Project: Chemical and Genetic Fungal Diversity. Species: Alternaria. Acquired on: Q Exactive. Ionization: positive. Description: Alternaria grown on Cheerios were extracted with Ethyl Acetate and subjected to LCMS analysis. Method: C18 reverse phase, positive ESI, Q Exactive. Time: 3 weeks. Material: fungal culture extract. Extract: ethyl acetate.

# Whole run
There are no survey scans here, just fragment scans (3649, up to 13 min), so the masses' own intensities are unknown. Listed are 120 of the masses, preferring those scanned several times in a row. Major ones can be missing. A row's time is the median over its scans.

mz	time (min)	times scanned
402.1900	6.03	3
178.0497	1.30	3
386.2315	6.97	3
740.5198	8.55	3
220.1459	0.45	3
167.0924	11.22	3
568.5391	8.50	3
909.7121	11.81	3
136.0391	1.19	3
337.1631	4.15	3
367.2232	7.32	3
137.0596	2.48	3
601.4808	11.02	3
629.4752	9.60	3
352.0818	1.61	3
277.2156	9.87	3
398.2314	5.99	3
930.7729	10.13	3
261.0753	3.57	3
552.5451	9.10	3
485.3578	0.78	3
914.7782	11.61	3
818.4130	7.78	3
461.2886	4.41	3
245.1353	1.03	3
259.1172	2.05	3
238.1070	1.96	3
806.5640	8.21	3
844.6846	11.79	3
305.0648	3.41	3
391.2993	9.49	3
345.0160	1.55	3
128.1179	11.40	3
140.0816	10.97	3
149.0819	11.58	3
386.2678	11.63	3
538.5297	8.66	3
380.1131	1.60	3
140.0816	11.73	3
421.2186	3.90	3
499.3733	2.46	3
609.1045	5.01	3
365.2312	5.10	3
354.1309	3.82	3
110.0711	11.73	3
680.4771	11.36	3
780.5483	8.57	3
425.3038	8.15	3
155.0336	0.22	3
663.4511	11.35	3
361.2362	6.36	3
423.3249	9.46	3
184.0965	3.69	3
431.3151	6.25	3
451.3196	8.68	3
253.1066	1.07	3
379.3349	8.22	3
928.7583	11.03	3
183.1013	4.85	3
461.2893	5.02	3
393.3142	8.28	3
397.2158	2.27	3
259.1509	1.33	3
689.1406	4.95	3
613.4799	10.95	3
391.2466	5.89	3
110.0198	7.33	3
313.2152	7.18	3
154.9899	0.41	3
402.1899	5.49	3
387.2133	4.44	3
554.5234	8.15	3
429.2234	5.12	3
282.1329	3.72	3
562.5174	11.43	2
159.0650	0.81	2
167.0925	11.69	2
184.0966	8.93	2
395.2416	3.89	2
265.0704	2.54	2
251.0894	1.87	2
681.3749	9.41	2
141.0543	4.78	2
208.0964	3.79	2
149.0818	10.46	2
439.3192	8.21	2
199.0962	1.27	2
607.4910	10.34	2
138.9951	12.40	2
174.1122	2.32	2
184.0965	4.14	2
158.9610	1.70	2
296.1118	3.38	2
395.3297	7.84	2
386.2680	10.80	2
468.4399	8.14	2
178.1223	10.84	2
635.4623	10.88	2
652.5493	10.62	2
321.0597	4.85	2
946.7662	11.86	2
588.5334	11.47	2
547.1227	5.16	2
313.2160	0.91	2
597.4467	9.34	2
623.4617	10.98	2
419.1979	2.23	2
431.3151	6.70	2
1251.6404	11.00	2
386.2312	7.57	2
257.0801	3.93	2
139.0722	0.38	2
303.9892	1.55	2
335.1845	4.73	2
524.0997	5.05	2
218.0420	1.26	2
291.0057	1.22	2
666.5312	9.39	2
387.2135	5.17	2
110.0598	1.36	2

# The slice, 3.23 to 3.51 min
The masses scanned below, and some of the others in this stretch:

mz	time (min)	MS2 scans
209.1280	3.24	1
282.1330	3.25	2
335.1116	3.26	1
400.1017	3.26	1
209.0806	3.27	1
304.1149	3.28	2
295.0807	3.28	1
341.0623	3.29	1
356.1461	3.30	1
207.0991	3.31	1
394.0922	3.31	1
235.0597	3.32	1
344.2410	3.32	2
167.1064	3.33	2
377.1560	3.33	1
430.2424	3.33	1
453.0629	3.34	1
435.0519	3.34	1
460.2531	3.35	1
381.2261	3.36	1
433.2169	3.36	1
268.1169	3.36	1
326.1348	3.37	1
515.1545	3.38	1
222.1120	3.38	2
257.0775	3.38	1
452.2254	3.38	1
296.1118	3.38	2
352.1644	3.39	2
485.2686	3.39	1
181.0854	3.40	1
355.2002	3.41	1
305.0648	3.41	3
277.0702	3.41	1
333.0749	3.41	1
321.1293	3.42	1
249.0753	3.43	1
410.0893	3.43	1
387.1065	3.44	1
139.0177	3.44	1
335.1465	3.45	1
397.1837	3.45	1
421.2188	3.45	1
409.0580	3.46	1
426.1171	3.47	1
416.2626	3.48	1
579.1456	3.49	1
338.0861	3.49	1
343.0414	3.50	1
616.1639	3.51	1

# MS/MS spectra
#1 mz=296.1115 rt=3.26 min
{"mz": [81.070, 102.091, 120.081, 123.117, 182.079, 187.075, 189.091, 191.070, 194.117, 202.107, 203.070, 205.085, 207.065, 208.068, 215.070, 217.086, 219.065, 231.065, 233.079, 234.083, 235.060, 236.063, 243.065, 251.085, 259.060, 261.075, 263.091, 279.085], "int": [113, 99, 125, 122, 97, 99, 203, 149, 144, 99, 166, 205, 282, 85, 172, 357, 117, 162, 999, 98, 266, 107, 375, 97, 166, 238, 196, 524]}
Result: C14H18NO6+; most likely C14H14O6 as [M+NH4]+. No structure assigned. Estimated probability 0.93.
Peak assignments:
81.070 C6H9+
123.117 C9H15+ loss of C5H3NO6
187.075 C12H11O2+ loss of C2H7NO4
189.091 C12H13O2+ loss of C2H5NO4
191.070 C11H11O3+ loss of C3H7NO3
194.117 C11H16NO2+ loss of C3H2O4
203.070 C12H11O3+ loss of C2H7NO3
205.085 C12H13O3+ loss of C2H5NO3
207.065 C11H11O4+ loss of C3H7NO2
215.070 C13H11O3+
217.086 C13H13O3+ loss of CH5NO3
219.065 C12H11O4+ loss of C2H7NO2
231.065 C13H11O4+
235.060 C12H11O5+ loss of C2H7NO
243.065 C14H11O4+ loss of 2 H2O + NH3
261.075 C14H13O5+ loss of H2O + NH3
279.085 C14H15O6+ loss of NH3

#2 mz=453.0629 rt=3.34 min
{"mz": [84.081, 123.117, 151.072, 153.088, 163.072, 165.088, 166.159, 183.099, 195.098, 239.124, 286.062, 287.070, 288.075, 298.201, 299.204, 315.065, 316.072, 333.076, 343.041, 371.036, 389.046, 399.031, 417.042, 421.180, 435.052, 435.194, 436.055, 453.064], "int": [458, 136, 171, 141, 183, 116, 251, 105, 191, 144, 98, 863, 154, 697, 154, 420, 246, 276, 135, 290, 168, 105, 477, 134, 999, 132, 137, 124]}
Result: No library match. No confident formula. Losses from the precursor: H2O to 435.052, 2 H2O to 417.042, 3 H2O to 399.031, CH2O2 + H2O to 389.046. Fragments with one fitting formula: 166.159 C11H20N+, 123.117 C9H15+, 84.081 C5H10N+. Possible markers: 84.081 (lysine or pipecolate immonium).

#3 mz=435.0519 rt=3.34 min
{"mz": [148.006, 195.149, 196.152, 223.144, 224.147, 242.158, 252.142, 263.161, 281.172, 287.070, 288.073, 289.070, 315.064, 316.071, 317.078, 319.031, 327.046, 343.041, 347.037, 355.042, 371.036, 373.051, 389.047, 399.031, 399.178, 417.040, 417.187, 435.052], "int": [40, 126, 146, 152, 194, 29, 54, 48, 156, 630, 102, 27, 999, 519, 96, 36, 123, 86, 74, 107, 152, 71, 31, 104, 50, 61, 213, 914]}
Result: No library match. Ranked ion formulas (unconfirmed): C15H19N2O9S2+ 0.49. Losses from the precursor: 2 H2O to 399.031, CH2O2 + H2O to 371.036.

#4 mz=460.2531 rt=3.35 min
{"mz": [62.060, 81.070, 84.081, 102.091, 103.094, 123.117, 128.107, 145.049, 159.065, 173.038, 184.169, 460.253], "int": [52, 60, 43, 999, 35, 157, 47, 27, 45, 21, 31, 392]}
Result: Tentative composition C22H38NO9+. This scan alone may not settle the call. Estimated probability 0.74.
Peak assignments:
62.060 C2H8NO+
81.070 C6H9+
84.081 C5H10N+
102.091 C5H12NO+
123.117 C9H15+
128.107 C7H14NO+
159.065 C7H11O4+
460.253 precursor

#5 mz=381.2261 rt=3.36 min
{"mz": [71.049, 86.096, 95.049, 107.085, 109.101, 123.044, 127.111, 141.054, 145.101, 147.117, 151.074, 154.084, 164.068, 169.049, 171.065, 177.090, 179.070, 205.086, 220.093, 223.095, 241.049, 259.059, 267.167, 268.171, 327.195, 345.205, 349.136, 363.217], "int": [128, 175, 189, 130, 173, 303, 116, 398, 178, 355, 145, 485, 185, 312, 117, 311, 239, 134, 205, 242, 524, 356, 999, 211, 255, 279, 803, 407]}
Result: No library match. No confident formula. Losses from the precursor: 2 H2O to 345.205, 3 H2O to 327.195. Fragments with one fitting formula: 169.049 C8H9O4+, 147.117 C11H15+, 145.101 C11H13+, 141.054 C7H9O3+, 127.111 C8H15O+, 123.044 C7H7O2+, 109.101 C8H13+, 107.085 C8H11+, 95.049 C6H7O+, 86.096 C5H12N+, 71.049 C4H7O+. Possible markers: 86.096 (leucine or isoleucine immonium).

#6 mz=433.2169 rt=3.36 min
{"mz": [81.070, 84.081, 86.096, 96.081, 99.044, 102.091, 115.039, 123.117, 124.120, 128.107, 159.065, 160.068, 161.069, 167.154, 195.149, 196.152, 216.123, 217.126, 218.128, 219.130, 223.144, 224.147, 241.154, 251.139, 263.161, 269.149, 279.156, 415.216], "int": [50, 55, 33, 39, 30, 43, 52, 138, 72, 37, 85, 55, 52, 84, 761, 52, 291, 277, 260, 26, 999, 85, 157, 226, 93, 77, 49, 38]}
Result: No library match. No confident formula. Fragments with one fitting formula: 167.154 C10H19N2+, 159.065 C7H11O4+, 123.117 C9H15+, 115.039 C5H7O3+, 84.081 C5H10N+.

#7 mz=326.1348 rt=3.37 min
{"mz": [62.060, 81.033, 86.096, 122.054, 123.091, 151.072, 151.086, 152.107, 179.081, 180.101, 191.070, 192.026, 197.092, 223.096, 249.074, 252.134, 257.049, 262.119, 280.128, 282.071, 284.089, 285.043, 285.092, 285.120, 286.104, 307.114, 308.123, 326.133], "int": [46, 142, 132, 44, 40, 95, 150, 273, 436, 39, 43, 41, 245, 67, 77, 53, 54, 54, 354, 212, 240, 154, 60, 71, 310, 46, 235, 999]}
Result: C14H20N3O6+; most likely C14H19N3O6 as [M+H]+. No structure assigned. Estimated probability 0.74. Class: Carboxylic acids and derivatives.
Peak assignments:
62.060 C2H8NO+
81.033 C5H5O+
86.096 C5H12N+
123.091 C7H11N2+
151.086 C8H11N2O+ loss of C6H9NO5
152.107 C9H14NO+ loss of C5H6N2O5
179.081 C9H11N2O2+ loss of C5H9NO4
180.101 C10H14NO2+ loss of C4H6N2O4
191.070 C11H11O3+ loss of C3H9N3O3
197.092 C9H13N2O3+ loss of C5H7NO3
223.096 C12H15O4+ loss of C2H5N3O2
249.074 C11H11N3O4+•
252.134 C12H18N3O3+ loss of C2H2O3
262.119 C13H16N3O3+ loss of CH2O2 + H2O
280.128 C13H18N3O4+ loss of CH2O2
282.071 C11H12N3O6+ loss of C3H8
285.120 C13H19NO6+•
308.123 C14H18N3O5+ loss of H2O
326.133 precursor

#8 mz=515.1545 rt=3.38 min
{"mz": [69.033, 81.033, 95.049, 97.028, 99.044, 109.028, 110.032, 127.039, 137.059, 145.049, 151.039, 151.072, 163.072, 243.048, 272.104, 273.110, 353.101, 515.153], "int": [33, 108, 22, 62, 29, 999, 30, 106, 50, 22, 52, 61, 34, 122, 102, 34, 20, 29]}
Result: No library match. No confident formula. Fragments with one fitting formula: 137.059 C8H9O2+, 127.039 C6H7O3+, 109.028 C6H5O2+, 97.028 C5H5O2+, 81.033 C5H5O+.

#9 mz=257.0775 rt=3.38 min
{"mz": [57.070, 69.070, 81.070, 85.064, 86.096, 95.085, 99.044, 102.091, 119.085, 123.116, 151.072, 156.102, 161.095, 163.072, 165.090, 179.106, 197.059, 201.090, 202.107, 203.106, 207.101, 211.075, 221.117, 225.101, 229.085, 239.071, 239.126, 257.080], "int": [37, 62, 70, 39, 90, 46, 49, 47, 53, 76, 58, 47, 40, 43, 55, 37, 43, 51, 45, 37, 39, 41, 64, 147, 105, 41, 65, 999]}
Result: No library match. No confident formula. Fragments with one fitting formula: 119.085 C9H11+, 99.044 C5H7O2+, 95.085 C7H11+, 85.064 C5H9O+, 81.070 C6H9+, 69.070 C5H9+, 57.070 C4H9+.

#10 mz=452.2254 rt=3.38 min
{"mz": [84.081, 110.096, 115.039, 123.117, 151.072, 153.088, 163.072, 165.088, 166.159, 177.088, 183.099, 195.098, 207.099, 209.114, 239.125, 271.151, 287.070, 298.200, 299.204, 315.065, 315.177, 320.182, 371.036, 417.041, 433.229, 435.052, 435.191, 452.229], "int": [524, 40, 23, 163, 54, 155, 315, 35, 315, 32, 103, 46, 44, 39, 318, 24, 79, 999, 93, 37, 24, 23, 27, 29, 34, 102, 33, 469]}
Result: C21H35NNaO8+; most likely C21H35NO8 as [M+Na]+. No structure assigned. This scan alone may not settle the call. Estimated probability 0.72.
Possible structures for C21H35NO8 [M+Na]+ (probability):
COC(=O)CCC(=O)OCCN1C(C)(C)CC(OC(=O)CCC(=O)OC)CC1(C)C 0.37
none of these 0.63
Peak assignments:
84.081 C5H10N+
123.117 C9H15+
151.072 C7H12NaO2+
153.088 C7H14NaO2+
163.072 C8H12NaO2+
166.159 C11H20N+
183.099 C8H16NaO3+
195.098 C9H16NaO3+
207.099 C10H16NaO3+
239.125 C11H20NaO4+
298.200 C16H28NO4+ loss of C5H7NaO4
452.229 precursor

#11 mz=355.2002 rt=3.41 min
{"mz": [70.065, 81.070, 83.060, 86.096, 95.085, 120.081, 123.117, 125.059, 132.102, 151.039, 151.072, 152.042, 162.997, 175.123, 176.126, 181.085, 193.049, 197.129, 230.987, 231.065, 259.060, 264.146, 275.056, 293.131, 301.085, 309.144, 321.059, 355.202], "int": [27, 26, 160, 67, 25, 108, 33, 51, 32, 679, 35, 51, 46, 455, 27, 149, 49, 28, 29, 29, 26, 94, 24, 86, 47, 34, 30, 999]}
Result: Tentative composition C21H27N2O3+. Estimated probability 0.84.
Peak assignments:
83.060 C4H7N2+
86.096 C5H12N+
120.081 C8H10N+
123.117 C9H15+
125.059 C7H9O2+
132.102 C6H14NO2+
151.039 C8H7O3+
175.123 C11H15N2+ loss of C10H12O3
181.085 C10H13O3+ loss of C11H14N2
264.146 C14H20N2O3+•
355.202 precursor

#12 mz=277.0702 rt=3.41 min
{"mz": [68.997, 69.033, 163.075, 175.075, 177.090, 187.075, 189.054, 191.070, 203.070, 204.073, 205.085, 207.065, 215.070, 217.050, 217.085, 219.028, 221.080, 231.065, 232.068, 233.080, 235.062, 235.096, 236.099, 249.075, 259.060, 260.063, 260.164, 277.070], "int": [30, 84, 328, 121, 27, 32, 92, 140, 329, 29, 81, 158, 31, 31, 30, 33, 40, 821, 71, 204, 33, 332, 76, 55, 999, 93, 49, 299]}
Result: C14H13O6+; most likely C14H12O6 as [M+H]+. No structure assigned. Estimated probability 0.84.
Peak assignments:
69.033 C4H5O+
163.075 C10H11O2+ loss of C4H2O4
175.075 C11H11O2+ loss of C3H2O4
189.054 C11H9O3+ loss of C3H4O3
191.070 C11H11O3+ loss of C3H2O3
203.070 C12H11O3+ loss of C2H2O3
205.085 C12H13O3+ loss of C2O3
207.065 C11H11O4+ loss of C3H2O2
231.065 C13H11O4+ loss of CH2O2
233.080 C13H13O4+ loss of CO2
249.075 C13H13O5+ loss of CO
259.060 C14H11O5+ loss of H2O
277.070 precursor

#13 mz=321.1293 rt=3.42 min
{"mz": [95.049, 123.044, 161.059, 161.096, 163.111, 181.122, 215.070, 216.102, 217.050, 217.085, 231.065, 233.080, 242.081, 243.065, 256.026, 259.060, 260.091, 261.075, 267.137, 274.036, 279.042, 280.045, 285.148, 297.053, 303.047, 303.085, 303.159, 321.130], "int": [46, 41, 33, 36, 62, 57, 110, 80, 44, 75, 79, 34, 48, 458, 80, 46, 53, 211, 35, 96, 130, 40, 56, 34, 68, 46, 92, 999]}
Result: Tentative composition C15H22NaO6+. Another ion of the same compound would help confirm this.

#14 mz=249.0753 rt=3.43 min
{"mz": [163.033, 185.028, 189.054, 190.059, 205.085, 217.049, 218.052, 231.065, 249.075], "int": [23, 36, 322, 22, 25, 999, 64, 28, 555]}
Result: C13H13O5+; most likely C13H12O5 as [M+H]+. No structure assigned. Estimated probability 0.74.
Peak assignments:
189.054 C11H9O3+ loss of C2H4O2
217.049 C12H9O4+ loss of CH4O
249.075 precursor

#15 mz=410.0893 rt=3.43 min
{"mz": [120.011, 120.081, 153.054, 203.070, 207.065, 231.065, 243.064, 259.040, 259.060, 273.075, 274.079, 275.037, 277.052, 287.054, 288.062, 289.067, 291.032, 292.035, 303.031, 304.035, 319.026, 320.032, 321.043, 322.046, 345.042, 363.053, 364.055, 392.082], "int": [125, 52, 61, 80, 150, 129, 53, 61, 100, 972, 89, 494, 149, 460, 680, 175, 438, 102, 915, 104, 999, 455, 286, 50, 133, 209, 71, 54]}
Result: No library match. No confident formula. Losses from the precursor: C3H9NO2 to 319.026. Fragments with one fitting formula: 153.054 C8H9O3+, 120.081 C8H10N+.

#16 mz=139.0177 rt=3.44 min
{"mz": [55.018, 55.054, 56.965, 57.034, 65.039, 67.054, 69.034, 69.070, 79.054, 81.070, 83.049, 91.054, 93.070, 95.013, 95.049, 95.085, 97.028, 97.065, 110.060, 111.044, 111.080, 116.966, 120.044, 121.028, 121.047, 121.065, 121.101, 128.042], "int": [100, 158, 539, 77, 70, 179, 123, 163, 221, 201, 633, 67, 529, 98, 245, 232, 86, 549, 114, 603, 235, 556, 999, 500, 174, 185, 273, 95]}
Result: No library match. No confident formula. Fragments with one fitting formula: 65.039 C5H5+, 57.034 C3H5O+, 55.054 C4H7+.

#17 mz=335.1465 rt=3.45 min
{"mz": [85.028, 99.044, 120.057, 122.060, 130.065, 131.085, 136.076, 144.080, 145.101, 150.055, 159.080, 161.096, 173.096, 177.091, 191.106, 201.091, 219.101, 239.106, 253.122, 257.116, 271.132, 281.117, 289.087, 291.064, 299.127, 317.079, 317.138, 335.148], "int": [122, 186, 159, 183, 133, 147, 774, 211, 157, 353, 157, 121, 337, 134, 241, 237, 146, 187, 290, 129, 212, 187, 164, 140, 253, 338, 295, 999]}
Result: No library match. No confident formula. Fragments with one fitting formula: 145.101 C11H13+, 144.080 C10H10N+, 136.076 C8H10NO+, 131.085 C10H11+, 130.065 C9H8N+, 122.060 C7H8NO+, 99.044 C5H7O2+, 85.028 C4H5O2+. Possible markers: 136.076 (tyrosine immonium), 130.065 (indole methylene).

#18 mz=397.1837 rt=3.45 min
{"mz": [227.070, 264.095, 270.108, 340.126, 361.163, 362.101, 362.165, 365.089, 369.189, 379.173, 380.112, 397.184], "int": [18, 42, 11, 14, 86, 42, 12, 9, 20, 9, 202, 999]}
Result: Tentative composition C20H29O8+. This scan alone may not settle the call.

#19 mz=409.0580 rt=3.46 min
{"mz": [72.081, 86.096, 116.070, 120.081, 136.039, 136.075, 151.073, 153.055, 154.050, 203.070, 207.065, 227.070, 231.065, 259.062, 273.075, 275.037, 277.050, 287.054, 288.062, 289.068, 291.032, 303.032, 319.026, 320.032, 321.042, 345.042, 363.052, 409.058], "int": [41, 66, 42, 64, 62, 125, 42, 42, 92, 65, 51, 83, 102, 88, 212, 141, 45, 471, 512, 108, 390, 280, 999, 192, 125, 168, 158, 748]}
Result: C18H17O9S+; most likely C18H16O9S as [M+H]+. No structure assigned. Estimated probability 0.87.
Peak assignments:
153.055 C8H9O3+
203.070 C12H11O3+
207.065 C11H11O4+
227.070 C14H11O3+ loss of C4H6O6S
231.065 C13H11O4+ loss of C5H6O5S
273.075 C15H13O5+ loss of C3H4O4S
275.037 C14H11O4S+ loss of C4H6O5
287.054 C15H11O6+ loss of C3H6O3S
288.062 C15H12O6+•
291.032 C14H11O5S+ loss of C4H6O4
303.032 C15H11O5S+ loss of C3H6O4
319.026 C15H11O6S+ loss of C3H6O3
321.042 C15H13O6S+ loss of C3H4O3
345.042 C17H13O6S+ loss of CH2O2 + H2O
363.052 C17H15O7S+ loss of CH2O2
409.058 precursor

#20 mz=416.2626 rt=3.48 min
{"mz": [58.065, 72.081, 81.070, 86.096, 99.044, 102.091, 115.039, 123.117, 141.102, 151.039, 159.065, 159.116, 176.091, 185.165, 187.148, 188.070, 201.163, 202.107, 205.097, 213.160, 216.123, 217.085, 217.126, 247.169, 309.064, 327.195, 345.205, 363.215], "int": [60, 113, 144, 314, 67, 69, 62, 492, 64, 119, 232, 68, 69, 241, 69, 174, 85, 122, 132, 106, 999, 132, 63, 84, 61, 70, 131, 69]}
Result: Tentative composition C21H38NO7+. This scan alone may not settle the call. Estimated probability 0.75.
Peak assignments:
81.070 C6H9+
99.044 C5H7O2+
115.039 C5H7O3+
123.117 C9H15+
151.039 C8H7O3+
159.065 C7H11O4+
159.116 C12H15+
176.091 C7H14NO4+
187.148 C14H19+
188.070 C11H10NO2+
201.163 C15H21+
202.107 C9H16NO4+
216.123 C10H18NO4+
217.085 C13H13O3+
327.195 C21H27O3+
345.205 C21H29O4+
363.215 C21H31O5+ loss of 2 H2O + NH3

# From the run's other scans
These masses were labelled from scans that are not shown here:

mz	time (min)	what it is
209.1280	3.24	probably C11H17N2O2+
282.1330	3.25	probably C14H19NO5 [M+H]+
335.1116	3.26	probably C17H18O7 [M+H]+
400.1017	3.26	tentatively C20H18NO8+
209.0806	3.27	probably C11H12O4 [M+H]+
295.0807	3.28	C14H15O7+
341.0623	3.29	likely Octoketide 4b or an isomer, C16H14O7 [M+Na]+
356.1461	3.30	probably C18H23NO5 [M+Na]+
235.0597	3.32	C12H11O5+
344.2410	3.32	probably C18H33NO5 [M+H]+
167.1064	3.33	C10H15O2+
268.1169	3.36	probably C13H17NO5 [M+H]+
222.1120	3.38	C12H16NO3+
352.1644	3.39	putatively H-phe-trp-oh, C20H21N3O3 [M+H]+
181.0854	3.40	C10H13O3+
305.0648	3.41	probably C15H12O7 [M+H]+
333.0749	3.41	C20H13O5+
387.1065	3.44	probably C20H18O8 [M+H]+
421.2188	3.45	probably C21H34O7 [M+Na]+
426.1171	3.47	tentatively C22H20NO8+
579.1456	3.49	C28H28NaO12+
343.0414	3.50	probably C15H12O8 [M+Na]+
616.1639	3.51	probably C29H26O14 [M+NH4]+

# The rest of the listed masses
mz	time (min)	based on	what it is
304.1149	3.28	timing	probably [M+Na]+ of the molecule that gives 282.1330 (C14H19NO5)
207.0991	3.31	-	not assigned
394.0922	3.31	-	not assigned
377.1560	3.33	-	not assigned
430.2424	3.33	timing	probably [M+H]+ of the molecule that gives 452.2254 (C21H35NO8)
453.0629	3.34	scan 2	not assigned
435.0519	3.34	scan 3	not assigned
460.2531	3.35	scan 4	tentatively C22H38NO9+
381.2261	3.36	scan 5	not assigned
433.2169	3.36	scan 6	not assigned
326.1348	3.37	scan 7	probably C14H19N3O6 [M+H]+
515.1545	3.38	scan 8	not assigned
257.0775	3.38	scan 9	not assigned
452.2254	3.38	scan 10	probably C21H35NO8 [M+Na]+
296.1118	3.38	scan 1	probably C14H14O6 [M+NH4]+
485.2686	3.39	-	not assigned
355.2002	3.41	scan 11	tentatively C21H27N2O3+
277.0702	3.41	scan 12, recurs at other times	probably C14H12O6 [M+H]+ (perhaps background, or a peak's tail)
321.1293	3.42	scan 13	tentatively C15H22NaO6+
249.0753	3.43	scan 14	probably C13H12O5 [M+H]+
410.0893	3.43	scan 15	not assigned
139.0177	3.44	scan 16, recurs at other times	not assigned (perhaps background, or a peak's tail)
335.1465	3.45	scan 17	not assigned
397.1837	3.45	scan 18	tentatively C20H29O8+
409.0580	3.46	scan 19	probably C18H16O9S [M+H]+
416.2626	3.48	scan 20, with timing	probably [M+NH4]+ of the molecule that gives 421.2188 (C21H34O7)
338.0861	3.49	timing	probably [M+NH4]+ of the molecule that gives 343.0414 (C15H12O8)

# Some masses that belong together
- At 3.25 min, 2 masses probably come from one molecule, C14H19NO5: 282.1330 [M+H]+ and 304.1149 [M+Na]+.
- At 3.38 min, 2 masses probably come from one molecule, C21H35NO8: 452.2254 [M+Na]+ and 430.2424 [M+H]+.
- At 3.45 min, 2 masses probably come from one molecule, C21H34O7: 421.2188 [M+Na]+ and 416.2626 [M+NH4]+.
- At 3.50 min, 2 masses probably come from one molecule, C15H12O8: 343.0414 [M+Na]+ and 338.0861 [M+NH4]+.